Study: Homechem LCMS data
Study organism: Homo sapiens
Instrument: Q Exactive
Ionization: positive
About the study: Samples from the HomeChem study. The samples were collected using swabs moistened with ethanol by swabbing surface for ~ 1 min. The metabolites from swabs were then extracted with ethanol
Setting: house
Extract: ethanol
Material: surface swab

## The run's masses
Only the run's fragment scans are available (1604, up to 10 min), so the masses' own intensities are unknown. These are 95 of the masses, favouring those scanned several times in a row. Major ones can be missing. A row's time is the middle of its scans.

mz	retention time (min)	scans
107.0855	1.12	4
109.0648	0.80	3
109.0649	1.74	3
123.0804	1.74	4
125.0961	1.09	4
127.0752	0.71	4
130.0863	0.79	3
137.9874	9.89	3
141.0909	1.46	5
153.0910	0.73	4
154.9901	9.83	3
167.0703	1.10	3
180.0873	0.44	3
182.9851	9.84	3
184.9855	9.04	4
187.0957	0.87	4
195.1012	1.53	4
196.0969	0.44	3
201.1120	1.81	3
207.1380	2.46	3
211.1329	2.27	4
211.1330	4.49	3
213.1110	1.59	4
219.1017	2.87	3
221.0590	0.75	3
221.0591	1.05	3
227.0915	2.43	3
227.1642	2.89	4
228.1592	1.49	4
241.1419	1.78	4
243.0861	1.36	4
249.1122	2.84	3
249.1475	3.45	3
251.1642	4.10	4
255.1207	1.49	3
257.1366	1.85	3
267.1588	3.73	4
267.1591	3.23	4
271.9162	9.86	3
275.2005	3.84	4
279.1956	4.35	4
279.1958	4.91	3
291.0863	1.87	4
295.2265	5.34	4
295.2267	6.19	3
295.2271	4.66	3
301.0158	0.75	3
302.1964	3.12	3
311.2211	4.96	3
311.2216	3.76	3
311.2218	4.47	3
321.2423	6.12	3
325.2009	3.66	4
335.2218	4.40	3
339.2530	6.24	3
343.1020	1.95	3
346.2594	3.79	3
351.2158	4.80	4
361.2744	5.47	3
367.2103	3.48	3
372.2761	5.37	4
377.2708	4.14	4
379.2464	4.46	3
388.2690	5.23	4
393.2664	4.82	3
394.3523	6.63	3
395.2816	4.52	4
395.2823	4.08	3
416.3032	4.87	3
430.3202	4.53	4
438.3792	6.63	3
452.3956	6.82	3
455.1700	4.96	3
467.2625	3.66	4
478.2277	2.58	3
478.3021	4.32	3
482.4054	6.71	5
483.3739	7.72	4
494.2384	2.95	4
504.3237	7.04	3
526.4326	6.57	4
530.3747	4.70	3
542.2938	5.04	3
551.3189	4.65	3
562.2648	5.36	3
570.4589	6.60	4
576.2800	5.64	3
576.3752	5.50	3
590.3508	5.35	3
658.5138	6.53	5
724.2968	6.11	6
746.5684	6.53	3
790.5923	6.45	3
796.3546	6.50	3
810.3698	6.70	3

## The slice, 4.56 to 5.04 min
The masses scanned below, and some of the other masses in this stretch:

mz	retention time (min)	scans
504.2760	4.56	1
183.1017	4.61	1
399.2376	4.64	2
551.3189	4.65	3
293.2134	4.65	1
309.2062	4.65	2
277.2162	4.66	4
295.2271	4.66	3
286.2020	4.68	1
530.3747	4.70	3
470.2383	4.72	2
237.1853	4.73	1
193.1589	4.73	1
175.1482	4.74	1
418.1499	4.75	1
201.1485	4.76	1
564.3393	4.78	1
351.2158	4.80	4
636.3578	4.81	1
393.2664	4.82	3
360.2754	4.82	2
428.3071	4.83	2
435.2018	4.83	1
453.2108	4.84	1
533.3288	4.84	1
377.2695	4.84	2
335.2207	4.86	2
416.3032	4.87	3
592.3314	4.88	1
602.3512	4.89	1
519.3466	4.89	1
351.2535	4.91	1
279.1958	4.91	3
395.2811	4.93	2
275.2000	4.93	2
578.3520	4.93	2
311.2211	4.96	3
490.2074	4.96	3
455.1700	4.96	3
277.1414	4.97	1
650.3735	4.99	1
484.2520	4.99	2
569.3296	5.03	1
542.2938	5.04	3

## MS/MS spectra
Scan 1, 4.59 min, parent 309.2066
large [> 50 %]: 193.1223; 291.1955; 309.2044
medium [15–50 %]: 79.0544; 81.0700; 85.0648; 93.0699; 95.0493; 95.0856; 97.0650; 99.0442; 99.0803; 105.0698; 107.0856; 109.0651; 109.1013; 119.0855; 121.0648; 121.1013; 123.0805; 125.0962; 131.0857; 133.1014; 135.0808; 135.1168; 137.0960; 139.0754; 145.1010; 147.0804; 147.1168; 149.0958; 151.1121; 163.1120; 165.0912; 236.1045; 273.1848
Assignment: Fragments: 291.1955 C18H27O3+, 193.1223 C12H17O2+. Composition C18H29O4+; not identified further.

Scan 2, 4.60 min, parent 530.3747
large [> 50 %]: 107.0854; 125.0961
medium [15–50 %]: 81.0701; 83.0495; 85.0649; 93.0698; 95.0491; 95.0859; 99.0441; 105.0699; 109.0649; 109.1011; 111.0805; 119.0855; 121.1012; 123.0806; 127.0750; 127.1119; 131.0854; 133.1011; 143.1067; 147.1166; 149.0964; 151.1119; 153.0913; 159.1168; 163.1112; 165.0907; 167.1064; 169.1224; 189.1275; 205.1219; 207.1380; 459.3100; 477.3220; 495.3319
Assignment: Fragments with one fitting formula: 143.1067 C8H15O2+, 107.0854 C8H11+, 99.0441 C5H7O2+, 93.0698 C7H9+, 83.0495 C5H7O+. Formula: undetermined. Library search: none.

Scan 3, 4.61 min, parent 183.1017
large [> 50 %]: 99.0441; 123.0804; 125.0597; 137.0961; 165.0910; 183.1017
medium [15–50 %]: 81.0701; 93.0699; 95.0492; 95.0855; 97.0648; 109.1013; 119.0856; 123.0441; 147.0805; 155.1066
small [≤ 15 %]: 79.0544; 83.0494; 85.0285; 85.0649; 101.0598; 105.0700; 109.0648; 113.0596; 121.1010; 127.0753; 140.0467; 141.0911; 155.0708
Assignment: Peaks explained: 165.0910 C10H13O2+, 137.0961 C9H13O+, 125.0597 C7H9O2+, 99.0441 C5H7O2+, 97.0648 C6H9O+, 95.0855 C7H11+. Composition C10H15O3+; not identified further.

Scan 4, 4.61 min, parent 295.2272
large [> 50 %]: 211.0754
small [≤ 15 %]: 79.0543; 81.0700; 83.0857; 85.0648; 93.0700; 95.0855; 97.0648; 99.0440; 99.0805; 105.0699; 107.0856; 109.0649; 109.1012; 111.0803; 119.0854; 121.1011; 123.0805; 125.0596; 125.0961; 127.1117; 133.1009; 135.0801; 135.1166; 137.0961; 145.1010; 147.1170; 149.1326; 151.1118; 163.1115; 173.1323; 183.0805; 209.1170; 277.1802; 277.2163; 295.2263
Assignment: Mass differences fit H2O to 277.2163. Ion C18H31O3+, likely [M+H]+ of C18H30O3; structure open. Much of the strong signal is not assigned to this ion.

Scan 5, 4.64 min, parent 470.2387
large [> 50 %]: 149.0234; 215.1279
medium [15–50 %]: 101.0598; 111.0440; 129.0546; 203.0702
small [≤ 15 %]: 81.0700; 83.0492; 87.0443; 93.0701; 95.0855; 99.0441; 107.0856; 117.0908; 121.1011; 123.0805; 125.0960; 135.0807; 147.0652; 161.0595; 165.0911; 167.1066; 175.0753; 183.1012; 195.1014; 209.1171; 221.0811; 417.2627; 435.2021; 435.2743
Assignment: Fragments: 215.1279 C11H19O4+, 203.0702 C12H11O3+, 149.0234 C8H5O3+, 129.0546 C6H9O3+, 111.0440 C6H7O2+, 101.0598 C5H9O2+. Ion C23H36NO9+, likely [M+NH4]+ of C23H32O9; structure open.

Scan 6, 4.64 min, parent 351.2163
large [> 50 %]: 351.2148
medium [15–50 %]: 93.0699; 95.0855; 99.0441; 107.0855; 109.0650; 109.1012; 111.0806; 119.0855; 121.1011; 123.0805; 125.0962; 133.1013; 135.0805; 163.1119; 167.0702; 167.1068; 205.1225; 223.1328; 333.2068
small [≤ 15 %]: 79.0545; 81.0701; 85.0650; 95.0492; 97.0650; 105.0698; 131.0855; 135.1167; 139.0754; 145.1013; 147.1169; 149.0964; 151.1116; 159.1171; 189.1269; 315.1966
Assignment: Composition C20H31O5+; not identified further.

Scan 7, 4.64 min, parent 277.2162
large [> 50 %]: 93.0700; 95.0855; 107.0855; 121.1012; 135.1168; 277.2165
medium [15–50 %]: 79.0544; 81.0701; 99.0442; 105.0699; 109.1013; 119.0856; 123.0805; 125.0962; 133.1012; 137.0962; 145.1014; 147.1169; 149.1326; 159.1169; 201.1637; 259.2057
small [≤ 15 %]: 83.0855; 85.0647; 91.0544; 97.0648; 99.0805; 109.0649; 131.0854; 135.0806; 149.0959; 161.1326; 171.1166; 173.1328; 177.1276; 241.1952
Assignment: Assigned product ions: 135.1168 C10H15+, 107.0855 C8H11+, 93.0700 C7H9+. Composition C18H29O2+; not identified further.

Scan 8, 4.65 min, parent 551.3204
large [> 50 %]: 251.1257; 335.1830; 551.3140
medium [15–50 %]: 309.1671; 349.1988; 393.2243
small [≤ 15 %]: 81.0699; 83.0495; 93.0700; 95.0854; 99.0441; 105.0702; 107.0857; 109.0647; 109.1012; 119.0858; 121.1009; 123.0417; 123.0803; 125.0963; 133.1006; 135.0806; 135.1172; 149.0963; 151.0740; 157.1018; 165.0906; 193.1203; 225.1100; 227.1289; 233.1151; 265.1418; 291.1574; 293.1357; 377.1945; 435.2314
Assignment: Fragments with one fitting formula: 109.0647 C7H9O+, 105.0702 C8H9+, 99.0441 C5H7O2+, 93.0700 C7H9+, 83.0495 C5H7O+. Formula: undetermined. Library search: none.

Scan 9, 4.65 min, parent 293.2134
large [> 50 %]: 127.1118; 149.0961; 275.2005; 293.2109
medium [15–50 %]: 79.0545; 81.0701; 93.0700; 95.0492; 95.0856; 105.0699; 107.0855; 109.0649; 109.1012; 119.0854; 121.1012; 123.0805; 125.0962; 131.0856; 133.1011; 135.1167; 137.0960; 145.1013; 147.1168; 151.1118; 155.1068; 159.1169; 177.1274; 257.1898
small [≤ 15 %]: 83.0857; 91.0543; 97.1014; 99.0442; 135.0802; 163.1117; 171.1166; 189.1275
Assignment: Fragments with one fitting formula: 93.0700 C7H9+, 91.0543 C7H7+, 83.0857 C6H11+, 81.0701 C6H9+, 79.0545 C6H7+. Formula: undetermined. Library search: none.

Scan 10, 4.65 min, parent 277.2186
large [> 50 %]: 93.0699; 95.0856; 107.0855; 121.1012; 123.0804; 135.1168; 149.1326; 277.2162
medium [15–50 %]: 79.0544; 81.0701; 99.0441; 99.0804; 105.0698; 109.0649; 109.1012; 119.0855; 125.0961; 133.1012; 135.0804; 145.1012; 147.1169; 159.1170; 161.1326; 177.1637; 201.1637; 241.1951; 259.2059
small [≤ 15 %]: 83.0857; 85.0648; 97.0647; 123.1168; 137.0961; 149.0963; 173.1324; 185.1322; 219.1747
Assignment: Ion formula probably C18H29O2+.

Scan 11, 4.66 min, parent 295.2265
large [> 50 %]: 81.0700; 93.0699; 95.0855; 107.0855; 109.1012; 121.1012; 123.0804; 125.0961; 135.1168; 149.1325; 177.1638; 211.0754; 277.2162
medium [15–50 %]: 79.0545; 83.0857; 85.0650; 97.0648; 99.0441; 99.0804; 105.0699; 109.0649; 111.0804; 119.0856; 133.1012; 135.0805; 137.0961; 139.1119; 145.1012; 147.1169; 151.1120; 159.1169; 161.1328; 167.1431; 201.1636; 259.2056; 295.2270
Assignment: Ion C18H31O3+, likely [M+H]+ of C18H30O3; structure open.

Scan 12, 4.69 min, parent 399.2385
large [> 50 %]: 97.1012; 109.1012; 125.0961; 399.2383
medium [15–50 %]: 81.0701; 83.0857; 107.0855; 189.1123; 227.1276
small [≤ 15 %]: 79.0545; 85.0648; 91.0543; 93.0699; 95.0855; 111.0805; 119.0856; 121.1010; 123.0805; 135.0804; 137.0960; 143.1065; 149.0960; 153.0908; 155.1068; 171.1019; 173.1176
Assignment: Fragment formulas: 227.1276 C12H19O4+, 189.1123 C9H17O4+, 109.1012 C8H13+, 107.0855 C8H11+, 97.1012 C7H13+, 83.0857 C6H11+. Ion C21H35O7+, likely [M+H]+ of C21H34O7; structure open.

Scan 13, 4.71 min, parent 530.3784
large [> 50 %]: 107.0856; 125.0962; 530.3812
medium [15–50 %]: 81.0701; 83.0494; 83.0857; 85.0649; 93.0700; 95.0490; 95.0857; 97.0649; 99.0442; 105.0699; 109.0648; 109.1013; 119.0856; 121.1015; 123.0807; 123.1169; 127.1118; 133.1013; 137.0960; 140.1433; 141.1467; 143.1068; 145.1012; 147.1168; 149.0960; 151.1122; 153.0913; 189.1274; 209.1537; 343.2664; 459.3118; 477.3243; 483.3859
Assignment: Fragments with one fitting formula: 143.1068 C8H15O2+, 140.1433 C9H18N+, 107.0856 C8H11+, 99.0442 C5H7O2+, 93.0700 C7H9+. Formula: undetermined. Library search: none.

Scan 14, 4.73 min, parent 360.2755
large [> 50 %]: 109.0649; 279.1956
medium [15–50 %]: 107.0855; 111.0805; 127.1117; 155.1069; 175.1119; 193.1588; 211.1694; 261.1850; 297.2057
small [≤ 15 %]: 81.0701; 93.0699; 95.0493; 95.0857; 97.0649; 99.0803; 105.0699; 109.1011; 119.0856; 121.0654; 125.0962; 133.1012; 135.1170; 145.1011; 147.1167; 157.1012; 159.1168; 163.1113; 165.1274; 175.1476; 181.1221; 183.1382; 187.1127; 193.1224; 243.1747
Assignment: Ranked ion formulas (unconfirmed): C19H38NO5+, score 0.60. Assuming C19H38NO5+: assigned ions: 279.1956 C17H27O3+, 109.0649 C7H9O+. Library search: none.

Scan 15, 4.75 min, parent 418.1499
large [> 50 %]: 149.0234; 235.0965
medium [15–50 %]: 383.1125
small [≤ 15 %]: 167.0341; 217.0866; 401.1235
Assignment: Ion C21H24NO8+, likely [M+NH4]+ of C21H20O8; structure open.
Candidates for C21H20O8 [M+NH4]+, with the chance of each: CC(C)(COC(=O)c1ccc(C(=O)O)cc1)COC(=O)c1ccc(C(=O)O)cc1 (0.16) | CC(C)(COC(=O)c1ccccc1C(=O)O)COC(=O)c1ccccc1C(=O)O (0.07) | CC(C)(COC(=O)c1cccc(C(=O)O)c1)COC(=O)c1cccc(C(=O)O)c1 (0.07) | 4-[5-(4-carboxybenzoyl)oxypentoxycarbonyl]benzoic acid, O=C(O)c1ccc(C(=O)OCCCCCOC(=O)c2ccc(C(=O)O)cc2)cc1 (0.04) | none of these (0.66)

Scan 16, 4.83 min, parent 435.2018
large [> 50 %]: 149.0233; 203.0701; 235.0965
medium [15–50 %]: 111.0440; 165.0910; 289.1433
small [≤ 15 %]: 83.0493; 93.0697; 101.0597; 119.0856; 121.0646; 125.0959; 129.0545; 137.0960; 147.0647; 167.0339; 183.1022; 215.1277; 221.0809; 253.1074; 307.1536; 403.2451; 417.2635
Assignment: Mass differences fit C6H10O4 to 289.1433. Ion formula probably C23H31O8+. This scan alone may not settle the call.

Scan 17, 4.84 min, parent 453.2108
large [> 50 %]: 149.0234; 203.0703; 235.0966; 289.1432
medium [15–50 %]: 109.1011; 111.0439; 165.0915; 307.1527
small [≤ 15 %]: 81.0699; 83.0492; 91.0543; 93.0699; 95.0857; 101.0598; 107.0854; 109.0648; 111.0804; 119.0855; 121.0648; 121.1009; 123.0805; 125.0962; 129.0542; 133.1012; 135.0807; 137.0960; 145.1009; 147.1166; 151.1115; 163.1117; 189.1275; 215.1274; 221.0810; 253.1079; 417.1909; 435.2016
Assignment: Mass differences fit C6H10O4 to 307.1527. Ion formula probably C23H33O9+. Another ion of the same compound would help confirm this.

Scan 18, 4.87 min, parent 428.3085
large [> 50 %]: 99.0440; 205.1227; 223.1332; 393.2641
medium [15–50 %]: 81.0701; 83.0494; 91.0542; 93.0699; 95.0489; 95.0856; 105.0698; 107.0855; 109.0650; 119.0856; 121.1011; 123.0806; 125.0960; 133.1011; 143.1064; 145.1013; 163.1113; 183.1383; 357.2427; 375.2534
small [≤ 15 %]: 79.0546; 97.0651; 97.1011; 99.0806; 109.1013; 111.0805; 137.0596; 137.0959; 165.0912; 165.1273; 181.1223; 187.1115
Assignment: Fragments with one fitting formula: 109.0650 C7H9O+, 107.0855 C8H11+, 99.0440 C5H7O2+, 95.0489 C6H7O+, 93.0699 C7H9+. Formula: undetermined. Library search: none.

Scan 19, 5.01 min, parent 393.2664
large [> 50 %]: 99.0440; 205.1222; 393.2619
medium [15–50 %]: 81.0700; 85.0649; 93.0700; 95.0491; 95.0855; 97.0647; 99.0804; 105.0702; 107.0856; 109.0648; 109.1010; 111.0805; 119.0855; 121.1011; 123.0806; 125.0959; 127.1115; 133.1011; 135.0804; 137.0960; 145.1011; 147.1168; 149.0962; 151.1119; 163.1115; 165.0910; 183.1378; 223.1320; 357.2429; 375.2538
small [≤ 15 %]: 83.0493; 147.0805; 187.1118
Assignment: Assigned product ions: 223.1320 C13H19O3+, 205.1222 C13H17O2+, 109.0648 C7H9O+, 99.0440 C5H7O2+. Ion formula probably C23H37O5+.

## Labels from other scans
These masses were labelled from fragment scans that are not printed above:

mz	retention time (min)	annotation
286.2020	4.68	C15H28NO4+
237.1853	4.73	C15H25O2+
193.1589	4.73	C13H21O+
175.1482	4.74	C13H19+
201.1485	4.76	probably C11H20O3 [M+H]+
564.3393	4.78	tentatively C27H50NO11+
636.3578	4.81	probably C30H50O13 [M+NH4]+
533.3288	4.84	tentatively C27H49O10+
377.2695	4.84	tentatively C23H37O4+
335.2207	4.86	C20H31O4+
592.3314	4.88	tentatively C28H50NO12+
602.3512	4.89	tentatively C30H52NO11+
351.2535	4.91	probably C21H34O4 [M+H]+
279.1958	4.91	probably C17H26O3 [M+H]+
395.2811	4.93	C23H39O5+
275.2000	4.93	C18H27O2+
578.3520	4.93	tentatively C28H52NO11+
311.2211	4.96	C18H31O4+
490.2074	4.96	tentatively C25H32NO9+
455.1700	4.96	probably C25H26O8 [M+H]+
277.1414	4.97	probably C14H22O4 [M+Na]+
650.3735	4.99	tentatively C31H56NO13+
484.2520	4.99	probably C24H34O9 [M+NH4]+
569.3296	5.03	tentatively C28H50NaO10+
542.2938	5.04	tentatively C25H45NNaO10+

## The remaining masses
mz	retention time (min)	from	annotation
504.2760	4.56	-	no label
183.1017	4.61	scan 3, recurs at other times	C10H15O3+ (perhaps background, or a peak's tail)
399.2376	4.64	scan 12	probably C21H34O7 [M+H]+
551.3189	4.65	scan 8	no label
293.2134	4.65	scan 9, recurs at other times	no label (perhaps background, or a peak's tail)
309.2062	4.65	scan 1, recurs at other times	C18H29O4+ (perhaps background, or a peak's tail)
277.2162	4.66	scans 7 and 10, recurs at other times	C18H29O2+ (perhaps background, or a peak's tail)
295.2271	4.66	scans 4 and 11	probably C18H30O3 [M+H]+ (the spectrum may be mixed)
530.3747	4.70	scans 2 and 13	no label
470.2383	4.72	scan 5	probably C23H32O9 [M+NH4]+
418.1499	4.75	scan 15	probably C21H20O8 [M+NH4]+
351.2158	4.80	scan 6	C20H31O5+
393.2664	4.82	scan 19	tentatively C23H37O5+
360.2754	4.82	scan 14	no label
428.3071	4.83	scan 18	no label
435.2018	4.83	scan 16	tentatively C23H31O8+
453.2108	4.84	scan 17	tentatively C23H33O9+
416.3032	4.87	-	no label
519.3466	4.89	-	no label